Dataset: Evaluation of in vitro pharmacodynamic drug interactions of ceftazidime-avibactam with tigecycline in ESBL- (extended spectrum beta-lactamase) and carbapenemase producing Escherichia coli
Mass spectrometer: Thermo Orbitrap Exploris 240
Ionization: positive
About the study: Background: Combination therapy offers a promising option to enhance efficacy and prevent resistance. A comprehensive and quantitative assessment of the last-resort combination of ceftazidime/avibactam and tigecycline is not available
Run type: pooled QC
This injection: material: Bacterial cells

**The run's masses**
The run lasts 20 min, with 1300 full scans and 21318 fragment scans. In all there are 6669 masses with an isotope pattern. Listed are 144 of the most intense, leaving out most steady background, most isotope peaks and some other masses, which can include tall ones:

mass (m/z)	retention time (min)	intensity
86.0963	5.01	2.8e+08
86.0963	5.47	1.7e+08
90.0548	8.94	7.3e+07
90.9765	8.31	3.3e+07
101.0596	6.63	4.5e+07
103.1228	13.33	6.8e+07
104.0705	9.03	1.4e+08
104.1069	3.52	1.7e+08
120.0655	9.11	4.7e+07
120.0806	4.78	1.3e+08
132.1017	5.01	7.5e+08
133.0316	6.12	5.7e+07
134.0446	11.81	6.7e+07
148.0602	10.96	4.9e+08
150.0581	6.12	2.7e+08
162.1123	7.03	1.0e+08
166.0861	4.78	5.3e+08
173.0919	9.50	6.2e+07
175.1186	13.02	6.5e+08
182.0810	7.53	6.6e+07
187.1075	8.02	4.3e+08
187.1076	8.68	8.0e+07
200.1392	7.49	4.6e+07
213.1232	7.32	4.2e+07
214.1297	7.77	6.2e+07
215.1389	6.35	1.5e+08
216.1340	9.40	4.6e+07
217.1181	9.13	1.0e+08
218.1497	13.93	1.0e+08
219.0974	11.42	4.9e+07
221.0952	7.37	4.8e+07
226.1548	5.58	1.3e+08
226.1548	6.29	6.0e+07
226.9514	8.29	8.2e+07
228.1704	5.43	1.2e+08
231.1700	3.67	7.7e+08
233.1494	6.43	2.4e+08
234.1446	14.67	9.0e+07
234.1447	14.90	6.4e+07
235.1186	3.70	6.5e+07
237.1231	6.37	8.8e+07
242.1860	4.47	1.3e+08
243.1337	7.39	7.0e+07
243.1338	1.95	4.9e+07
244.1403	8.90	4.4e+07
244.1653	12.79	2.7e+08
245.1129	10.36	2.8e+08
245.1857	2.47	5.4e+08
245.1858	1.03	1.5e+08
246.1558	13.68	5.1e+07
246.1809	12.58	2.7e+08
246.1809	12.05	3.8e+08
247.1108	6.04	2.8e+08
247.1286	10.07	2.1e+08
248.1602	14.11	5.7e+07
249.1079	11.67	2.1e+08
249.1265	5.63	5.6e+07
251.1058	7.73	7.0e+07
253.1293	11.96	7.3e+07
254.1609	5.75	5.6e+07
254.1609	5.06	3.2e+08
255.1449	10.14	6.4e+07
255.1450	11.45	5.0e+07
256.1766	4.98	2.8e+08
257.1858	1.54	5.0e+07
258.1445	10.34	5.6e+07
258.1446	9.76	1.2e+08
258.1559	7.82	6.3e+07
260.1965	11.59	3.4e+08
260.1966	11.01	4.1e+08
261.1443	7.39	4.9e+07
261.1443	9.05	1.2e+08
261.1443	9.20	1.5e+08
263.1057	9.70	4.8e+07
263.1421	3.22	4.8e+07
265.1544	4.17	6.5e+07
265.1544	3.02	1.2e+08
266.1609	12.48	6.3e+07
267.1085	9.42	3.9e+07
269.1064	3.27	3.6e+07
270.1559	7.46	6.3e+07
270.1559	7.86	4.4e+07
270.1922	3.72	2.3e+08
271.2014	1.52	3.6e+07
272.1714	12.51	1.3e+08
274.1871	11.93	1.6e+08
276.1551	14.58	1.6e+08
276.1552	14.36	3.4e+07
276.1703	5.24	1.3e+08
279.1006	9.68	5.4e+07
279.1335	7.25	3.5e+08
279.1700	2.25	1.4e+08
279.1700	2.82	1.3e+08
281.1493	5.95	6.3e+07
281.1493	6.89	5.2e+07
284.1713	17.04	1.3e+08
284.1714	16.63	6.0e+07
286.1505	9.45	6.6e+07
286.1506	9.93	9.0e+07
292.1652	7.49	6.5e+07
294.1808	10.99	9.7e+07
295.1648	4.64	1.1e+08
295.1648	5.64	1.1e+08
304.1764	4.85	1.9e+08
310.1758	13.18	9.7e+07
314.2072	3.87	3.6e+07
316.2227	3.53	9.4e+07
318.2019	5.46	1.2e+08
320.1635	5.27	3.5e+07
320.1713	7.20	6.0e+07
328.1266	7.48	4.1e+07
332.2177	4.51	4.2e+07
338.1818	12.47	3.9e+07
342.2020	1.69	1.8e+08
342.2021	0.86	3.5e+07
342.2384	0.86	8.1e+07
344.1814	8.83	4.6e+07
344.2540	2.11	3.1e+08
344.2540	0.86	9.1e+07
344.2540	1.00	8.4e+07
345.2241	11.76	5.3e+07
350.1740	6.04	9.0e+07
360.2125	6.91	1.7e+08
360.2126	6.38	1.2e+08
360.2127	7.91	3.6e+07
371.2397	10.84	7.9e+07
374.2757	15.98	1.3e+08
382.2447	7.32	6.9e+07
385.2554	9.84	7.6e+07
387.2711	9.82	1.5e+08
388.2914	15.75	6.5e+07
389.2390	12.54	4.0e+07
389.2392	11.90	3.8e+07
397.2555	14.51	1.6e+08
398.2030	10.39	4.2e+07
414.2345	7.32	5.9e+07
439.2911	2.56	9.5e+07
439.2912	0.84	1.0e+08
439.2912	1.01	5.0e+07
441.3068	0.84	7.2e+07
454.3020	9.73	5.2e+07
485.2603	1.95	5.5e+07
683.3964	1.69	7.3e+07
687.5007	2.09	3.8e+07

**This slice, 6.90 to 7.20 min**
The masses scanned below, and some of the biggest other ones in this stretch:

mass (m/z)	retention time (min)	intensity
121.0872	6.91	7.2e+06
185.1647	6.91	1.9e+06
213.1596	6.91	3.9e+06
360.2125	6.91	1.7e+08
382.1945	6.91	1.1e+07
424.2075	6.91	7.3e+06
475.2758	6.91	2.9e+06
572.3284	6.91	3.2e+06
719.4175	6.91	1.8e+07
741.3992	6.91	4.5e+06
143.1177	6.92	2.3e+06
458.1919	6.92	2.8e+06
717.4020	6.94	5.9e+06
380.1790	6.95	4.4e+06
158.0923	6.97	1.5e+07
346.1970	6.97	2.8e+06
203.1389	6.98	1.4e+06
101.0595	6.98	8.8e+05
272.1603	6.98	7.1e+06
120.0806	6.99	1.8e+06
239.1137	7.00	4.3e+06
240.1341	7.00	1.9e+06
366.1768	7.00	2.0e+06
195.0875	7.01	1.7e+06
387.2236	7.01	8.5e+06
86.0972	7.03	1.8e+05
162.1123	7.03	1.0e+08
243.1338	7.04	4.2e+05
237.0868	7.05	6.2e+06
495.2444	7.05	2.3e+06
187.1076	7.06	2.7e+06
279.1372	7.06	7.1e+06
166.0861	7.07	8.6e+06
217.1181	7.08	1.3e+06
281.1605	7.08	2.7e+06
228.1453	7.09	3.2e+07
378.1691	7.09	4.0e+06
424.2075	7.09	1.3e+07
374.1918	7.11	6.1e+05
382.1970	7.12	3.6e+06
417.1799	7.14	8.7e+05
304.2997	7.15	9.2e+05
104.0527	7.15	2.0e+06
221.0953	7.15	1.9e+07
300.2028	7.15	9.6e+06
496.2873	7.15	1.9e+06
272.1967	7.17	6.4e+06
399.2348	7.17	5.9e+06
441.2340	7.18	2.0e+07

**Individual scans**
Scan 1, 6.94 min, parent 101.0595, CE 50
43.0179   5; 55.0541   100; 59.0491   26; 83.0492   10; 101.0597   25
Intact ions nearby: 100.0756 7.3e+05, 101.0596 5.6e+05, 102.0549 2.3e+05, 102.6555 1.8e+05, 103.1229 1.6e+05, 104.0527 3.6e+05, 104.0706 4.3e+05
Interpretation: Composition C5H9O2+; not identified further. May be an in-source fragment.
Peaks:
43.0179 C2H3O+
55.0541 C4H7+
59.0491 C3H7O+
83.0492 C5H7O+
101.0597 C5H9O2+ (precursor)

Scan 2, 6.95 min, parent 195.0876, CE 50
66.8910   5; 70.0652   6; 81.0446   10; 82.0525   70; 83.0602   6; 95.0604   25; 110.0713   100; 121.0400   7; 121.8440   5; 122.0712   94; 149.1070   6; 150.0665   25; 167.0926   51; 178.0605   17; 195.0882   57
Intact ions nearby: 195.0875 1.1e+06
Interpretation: Composition C8H11N4O2+; not identified further. Class: Carboxylic acids and derivatives. May be an in-source fragment.
Peaks:
70.0652 C4H8N+
81.0446 C4H5N2+
83.0602 C4H7N2+
95.0604 C5H7N2+
110.0713 C5H8N3+
121.0400 C6H5N2O+
122.0712 C6H8N3+
150.0665 C7H8N3O+
167.0926 C7H11N4O+
178.0605 C8H8N3O2+
195.0882 C8H11N4O2+ (precursor)

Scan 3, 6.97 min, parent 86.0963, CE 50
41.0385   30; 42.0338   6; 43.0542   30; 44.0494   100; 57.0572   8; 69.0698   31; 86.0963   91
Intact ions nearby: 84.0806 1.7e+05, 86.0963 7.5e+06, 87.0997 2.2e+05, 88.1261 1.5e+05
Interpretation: Composition C5H12N+; not identified further. May be an in-source fragment.
Peaks:
41.0385 C3H5+
42.0338 C2H4N+
43.0542 C3H7+
44.0494 C2H6N+
69.0698 C5H9+
86.0963 C5H12N+ (precursor)

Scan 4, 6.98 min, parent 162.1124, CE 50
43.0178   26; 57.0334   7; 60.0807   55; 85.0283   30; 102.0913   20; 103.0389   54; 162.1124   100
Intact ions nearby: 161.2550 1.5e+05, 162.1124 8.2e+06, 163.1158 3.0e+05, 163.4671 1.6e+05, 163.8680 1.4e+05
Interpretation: Composition C7H16NO3+; not identified further.
Peaks:
43.0178 C2H3O+
57.0334 C3H5O+
60.0807 C3H10N+
85.0283 C4H5O2+
102.0913 C5H12NO+
103.0389 C4H7O3+
162.1124 C7H16NO3+ (precursor)

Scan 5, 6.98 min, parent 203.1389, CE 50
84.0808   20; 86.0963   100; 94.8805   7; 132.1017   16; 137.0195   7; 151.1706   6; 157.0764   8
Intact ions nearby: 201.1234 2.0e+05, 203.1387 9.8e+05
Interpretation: Ion C9H19N2O3+, likely [M+H]+ of C9H18N2O3; structure open. Class: Carboxylic acids and derivatives.
Candidates for C9H18N2O3 [M+H]+, with the chance of each:
Ala-Ile, CCC(C)C(NC(=O)C(C)N)C(=O)O, p=0.23
Ala-Leu, CC(C)CC(NC(=O)C(C)N)C(=O)O, p=0.04
something else, p=0.73
Peaks:
84.0808 C5H10N+
86.0963 C5H12N+
132.1017 C6H14NO2+

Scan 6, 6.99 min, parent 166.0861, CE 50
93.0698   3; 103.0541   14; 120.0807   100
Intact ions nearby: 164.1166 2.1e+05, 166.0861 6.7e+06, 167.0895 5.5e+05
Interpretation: [M+H]+ of Phenylalanine (C9H11NO2); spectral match. NC(Cc1ccccc1)C(=O)O.
Peaks:
93.0698 C7H9+
103.0541 C8H7+
120.0807 C8H10N+

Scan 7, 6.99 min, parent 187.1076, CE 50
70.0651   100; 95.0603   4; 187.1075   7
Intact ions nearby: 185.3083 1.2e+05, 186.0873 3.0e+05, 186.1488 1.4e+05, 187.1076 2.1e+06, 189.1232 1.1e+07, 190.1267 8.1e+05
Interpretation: Composition C8H15N2O3+; not identified further. May be an in-source fragment.
Peaks:
70.0651 C4H8N+
95.0603 C5H7N2+
187.1075 C8H15N2O3+ (precursor)

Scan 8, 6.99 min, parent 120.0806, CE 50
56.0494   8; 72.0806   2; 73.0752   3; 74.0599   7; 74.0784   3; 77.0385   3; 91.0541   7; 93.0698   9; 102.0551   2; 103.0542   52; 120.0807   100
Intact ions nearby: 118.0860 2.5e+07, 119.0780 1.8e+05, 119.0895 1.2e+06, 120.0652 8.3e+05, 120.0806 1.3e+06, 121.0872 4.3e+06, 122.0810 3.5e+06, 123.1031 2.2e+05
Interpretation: Composition C8H10N+; not identified further. May be an in-source fragment.
Peaks:
56.0494 C3H6N+
77.0385 C6H5+
91.0541 C7H7+
93.0698 C7H9+
103.0542 C8H7+
120.0807 C8H10N+ (precursor)

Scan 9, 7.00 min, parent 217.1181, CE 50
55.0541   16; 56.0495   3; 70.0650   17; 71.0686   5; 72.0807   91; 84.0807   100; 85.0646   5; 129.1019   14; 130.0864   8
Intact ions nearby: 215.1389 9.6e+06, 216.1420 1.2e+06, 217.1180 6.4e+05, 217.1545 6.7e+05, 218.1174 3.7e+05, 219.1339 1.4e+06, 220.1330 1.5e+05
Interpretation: Ion C9H17N2O4+, likely [M+H]+ of C9H16N2O4; structure open.
Candidates for C9H16N2O4 [M+H]+, with the chance of each:
2,5-Bis(acetylamino)pentanoic acid, CC(=O)NCCCC(NC(C)=O)C(=O)O, p=0.05
6-acetamido-2-formamidohexanoic acid, CC(=O)NCCCCC(NC=O)C(=O)O, p=0.04
6-amino-2-(2-oxopropanoylamino)hexanoic acid, CC(=O)C(=O)NC(CCCCN)C(=O)O (in silico), p=0.03
2-acetamido-6-formamidohexanoic acid, CC(=O)NC(CCCCNC=O)C(=O)O (in silico), p=0.03
something else, p=0.85
Peaks:
55.0541 C4H7+
70.0650 C4H8N+
72.0807 C4H10N+
84.0807 C5H10N+
85.0646 C5H9O+
129.1019 C6H13N2O+
130.0864 C6H12NO2+

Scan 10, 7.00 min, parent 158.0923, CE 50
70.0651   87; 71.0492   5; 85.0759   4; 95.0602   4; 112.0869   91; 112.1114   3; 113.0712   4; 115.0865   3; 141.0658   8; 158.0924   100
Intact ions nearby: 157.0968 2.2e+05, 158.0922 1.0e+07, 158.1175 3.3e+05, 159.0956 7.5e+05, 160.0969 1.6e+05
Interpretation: Composition C6H12N3O2+; not identified further.
Peaks:
70.0651 C4H8N+
71.0492 C4H7O+
85.0759 C4H9N2+
95.0602 C5H7N2+
112.0869 C5H10N3+
113.0712 C5H9N2O+
141.0658 C6H9N2O2+
158.0924 C6H12N3O2+ (precursor)

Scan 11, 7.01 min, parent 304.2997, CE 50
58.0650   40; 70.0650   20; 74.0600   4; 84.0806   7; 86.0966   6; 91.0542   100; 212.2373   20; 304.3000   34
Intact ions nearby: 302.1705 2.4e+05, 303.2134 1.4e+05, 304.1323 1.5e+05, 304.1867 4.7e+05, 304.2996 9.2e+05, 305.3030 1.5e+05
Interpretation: Composition C21H38N+; not identified further. Class: Benzene and substituted derivatives.
Peaks:
58.0650 C3H8N+
70.0650 C4H8N+
84.0806 C5H10N+
86.0966 C5H12N+
91.0542 C7H7+
212.2373 C14H30N+
304.3000 C21H38N+ (precursor)

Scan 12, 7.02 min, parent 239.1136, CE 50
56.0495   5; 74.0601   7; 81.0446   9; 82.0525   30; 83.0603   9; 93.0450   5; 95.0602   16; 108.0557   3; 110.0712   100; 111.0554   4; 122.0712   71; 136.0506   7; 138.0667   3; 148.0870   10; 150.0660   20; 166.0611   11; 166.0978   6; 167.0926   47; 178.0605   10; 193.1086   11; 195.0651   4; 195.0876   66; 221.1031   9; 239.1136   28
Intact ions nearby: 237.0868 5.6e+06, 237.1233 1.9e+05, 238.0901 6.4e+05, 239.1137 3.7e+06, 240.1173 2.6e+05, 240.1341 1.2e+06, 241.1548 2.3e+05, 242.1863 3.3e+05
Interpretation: Composition C10H15N4O3+; not identified further. Class: Carboxylic acids and derivatives. May be an in-source fragment.
Peaks:
56.0495 C3H6N+
74.0601 C3H8NO+
81.0446 C4H5N2+
83.0603 C4H7N2+
93.0450 C5H5N2+
95.0602 C5H7N2+
110.0712 C5H8N3+
122.0712 C6H8N3+
136.0506 C6H6N3O+
148.0870 C8H10N3+
150.0660 C7H8N3O+
166.0611 C7H8N3O2+
166.0978 C8H12N3O+
167.0926 C7H11N4O+
178.0605 C8H8N3O2+
193.1086 C9H13N4O+
195.0876 C8H11N4O2+
221.1031 C10H13N4O2+
239.1136 C10H15N4O3+ (precursor)

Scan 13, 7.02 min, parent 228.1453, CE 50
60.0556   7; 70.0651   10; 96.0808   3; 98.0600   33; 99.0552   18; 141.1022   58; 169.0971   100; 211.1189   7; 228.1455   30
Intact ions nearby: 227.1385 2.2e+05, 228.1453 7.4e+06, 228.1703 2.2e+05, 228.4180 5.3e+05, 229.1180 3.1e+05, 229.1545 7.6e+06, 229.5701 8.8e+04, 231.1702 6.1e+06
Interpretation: Ion C9H18N5O2+, likely [M+H]+ of C9H17N5O2; structure open.
Candidates for C9H17N5O2 [M+H]+, with the chance of each:
CC1NC(=O)C(CCCNC(=N)N)NC1=O (in silico), p=0.15
something else, p=0.85
Peaks:
70.0651 C4H8N+
98.0600 C5H8NO+
99.0552 C4H7N2O+
141.1022 C7H13N2O+
169.0971 C8H13N2O2+
211.1189 C9H15N4O2+
228.1455 C9H18N5O2+ (precursor)

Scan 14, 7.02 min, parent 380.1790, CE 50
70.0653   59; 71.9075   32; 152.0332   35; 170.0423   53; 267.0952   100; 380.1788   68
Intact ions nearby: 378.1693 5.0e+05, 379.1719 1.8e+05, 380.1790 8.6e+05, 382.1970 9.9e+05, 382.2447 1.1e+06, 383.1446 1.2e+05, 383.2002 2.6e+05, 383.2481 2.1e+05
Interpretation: Ion C16H27N3NaO6+, likely [M+Na]+ of C16H27N3O6; structure open.
Peaks:
70.0653 C4H8N+
152.0332 C7H6NO3+
170.0423 C5H9NNaO4+
267.0952 C10H16N2NaO5+
380.1788 C16H27N3NaO6+ (precursor)

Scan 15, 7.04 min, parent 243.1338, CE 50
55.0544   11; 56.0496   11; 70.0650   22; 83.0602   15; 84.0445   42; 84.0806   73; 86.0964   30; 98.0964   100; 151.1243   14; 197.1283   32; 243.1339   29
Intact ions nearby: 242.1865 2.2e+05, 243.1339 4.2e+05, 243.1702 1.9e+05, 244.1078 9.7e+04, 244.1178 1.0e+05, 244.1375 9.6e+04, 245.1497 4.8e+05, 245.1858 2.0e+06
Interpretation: Composition C11H19N2O4+; not identified further. This scan alone may not settle the call.
Peaks:
55.0544 C4H7+
56.0496 C3H6N+
70.0650 C4H8N+
83.0602 C4H7N2+
84.0445 C4H6NO+
84.0806 C5H10N+
86.0964 C5H12N+
98.0964 C6H12N+
197.1283 C10H17N2O2+
243.1339 C11H19N2O4+ (precursor)

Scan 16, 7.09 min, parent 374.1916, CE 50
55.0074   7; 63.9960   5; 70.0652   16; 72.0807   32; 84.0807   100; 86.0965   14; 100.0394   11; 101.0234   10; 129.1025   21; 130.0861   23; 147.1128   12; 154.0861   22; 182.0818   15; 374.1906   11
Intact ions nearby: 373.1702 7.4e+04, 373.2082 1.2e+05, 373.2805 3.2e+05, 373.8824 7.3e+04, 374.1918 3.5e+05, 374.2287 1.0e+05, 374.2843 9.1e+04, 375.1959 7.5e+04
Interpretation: Ion C16H28N3O7+, likely [M+H]+ of C16H27N3O7; structure open.
Candidates for C16H27N3O7 [M+H]+, with the chance of each:
CC(C)C(NC(=O)C(=O)CCC(=O)O)C(=O)NC(CCCCN)C(=O)O (in silico), p=0.16
something else, p=0.84
Peaks:
70.0652 C4H8N+
72.0807 C4H10N+
84.0807 C5H10N+
86.0965 C5H12N+
100.0394 C4H6NO2+
101.0234 C4H5O3+
129.1025 C6H13N2O+
130.0861 C6H12NO2+
147.1128 C6H15N2O2+
154.0861 C8H12NO2+
182.0818 C9H12NO3+
374.1906 C16H28N3O7+ (precursor)

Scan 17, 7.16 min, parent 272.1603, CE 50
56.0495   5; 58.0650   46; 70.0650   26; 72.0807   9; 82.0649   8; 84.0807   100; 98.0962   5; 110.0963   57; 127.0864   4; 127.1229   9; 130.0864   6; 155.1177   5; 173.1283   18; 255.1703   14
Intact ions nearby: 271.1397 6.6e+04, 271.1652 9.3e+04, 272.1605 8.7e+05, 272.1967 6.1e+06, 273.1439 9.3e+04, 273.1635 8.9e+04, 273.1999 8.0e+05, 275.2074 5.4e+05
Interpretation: Ion C12H22N3O4+, likely [M+H]+ of C12H21N3O4; structure open. This scan alone may not settle the call. The spectrum may be mixed.
Candidates for C12H21N3O4 [M+H]+, with the chance of each:
Pro-Val-Gly, CC(C)C(NC(=O)C1CCCN1)C(=O)NCC(=O)O, p=0.33
something else, p=0.67
Peaks:
56.0495 C3H6N+
58.0650 C3H8N+
70.0650 C4H8N+
72.0807 C4H10N+
82.0649 C5H8N+
84.0807 C5H10N+
98.0962 C6H12N+
110.0963 C7H12N+
127.0864 C6H11N2O+
127.1229 C7H15N2+
130.0864 C6H12NO2+
155.1177 C8H15N2O+
173.1283 C8H17N2O2+

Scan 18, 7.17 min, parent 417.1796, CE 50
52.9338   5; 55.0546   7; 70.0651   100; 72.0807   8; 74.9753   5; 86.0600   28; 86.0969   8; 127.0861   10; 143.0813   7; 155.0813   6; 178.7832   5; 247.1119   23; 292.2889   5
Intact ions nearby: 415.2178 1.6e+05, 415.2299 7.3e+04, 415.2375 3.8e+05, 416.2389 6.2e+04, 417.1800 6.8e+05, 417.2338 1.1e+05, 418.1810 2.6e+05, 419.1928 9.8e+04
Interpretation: Ion C17H29N4O6S+, likely [M+H]+ of C17H28N4O6S; structure open.
Candidates for C17H28N4O6S [M+H]+, with the chance of each:
CSCCC(NC(=O)C1CCCN1C(=O)CNC(=O)C1CC(O)CN1)C(=O)O (in silico), p=0.11
CSCCC(NC(=O)C1CCCN1C(=O)C1CC(O)CN1C(=O)CN)C(=O)O (in silico), p=0.04
something else, p=0.85
Peaks:
55.0546 C4H7+
70.0651 C4H8N+
72.0807 C4H10N+
86.0600 C4H8NO+
86.0969 C5H12N+
127.0861 C6H11N2O+
143.0813 C6H11N2O2+
155.0813 C7H11N2O2+
247.1119 C10H19N2O3S+

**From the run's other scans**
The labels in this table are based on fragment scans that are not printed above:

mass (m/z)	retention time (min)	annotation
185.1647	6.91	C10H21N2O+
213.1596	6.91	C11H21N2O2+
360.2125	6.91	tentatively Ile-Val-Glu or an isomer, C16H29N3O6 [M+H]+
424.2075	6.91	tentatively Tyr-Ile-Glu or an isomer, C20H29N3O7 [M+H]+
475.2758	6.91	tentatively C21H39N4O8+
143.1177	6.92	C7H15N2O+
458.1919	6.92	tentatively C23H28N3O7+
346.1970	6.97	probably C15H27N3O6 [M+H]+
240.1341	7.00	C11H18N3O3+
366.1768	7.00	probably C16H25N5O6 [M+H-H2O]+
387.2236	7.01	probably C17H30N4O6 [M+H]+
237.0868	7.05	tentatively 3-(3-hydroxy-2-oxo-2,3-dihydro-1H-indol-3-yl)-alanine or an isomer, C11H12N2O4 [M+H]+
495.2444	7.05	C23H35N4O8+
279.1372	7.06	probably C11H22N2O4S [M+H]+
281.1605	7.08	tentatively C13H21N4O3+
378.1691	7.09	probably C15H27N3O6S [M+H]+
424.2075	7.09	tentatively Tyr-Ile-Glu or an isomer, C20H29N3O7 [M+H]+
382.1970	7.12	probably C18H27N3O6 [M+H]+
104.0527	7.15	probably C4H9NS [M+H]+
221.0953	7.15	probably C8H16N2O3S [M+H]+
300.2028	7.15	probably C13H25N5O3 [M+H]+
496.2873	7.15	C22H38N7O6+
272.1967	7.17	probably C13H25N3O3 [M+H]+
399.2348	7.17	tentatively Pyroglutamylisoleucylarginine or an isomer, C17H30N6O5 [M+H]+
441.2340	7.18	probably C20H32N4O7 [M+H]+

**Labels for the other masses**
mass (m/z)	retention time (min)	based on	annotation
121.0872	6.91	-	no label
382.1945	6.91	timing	probably [M+Na]+ of the molecule that gives 360.2125 (tentatively Ile-Val-Glu or an isomer)
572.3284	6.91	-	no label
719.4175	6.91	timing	probably [2M+H]+ of the molecule that gives 360.2125 (tentatively Ile-Val-Glu or an isomer)
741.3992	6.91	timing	probably [2M+Na]+ of the molecule that gives 360.2125 (tentatively Ile-Val-Glu or an isomer)
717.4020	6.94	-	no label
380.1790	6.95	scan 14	probably C16H27N3O6 [M+Na]+
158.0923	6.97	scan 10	C6H12N3O2+
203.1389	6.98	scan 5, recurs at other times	probably C9H18N2O3 [M+H]+ (perhaps background, or a peak's tail)
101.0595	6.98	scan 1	C5H9O2+
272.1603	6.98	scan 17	probably C12H21N3O4 [M+H]+ (the spectrum may be mixed)
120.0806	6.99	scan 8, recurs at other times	C8H10N+ (perhaps background, or a peak's tail)
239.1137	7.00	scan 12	C10H15N4O3+
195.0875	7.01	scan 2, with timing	C8H11N4O2+, probably an in-source fragment of the molecule that gives 239.1137 (C10H15N4O3+)
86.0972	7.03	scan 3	C5H12N+
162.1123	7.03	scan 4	C7H16NO3+
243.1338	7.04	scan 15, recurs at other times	probably C11H19N2O4+ (perhaps background, or a peak's tail)
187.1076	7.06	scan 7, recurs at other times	C8H15N2O3+ (perhaps background, or a peak's tail)
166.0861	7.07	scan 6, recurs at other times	putatively Phenylalanine, C9H11NO2 [M+H]+ (perhaps background, or a peak's tail)
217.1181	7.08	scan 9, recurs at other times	probably C9H16N2O4 [M+H]+ (perhaps background, or a peak's tail)
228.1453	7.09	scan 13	probably C9H17N5O2 [M+H]+
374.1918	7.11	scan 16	probably C16H27N3O7 [M+H]+
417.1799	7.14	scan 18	probably C17H28N4O6S [M+H]+
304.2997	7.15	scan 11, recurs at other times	C21H38N+ (perhaps background, or a peak's tail)

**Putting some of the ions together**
- At 6.91 min, 4 masses probably come from one molecule, tentatively Ile-Val-Glu or an isomer (C16H29N3O6): 360.2125 [M+H]+, 382.1945 [M+Na]+, 719.4175 [2M+H]+ and 741.3992 [2M+Na]+.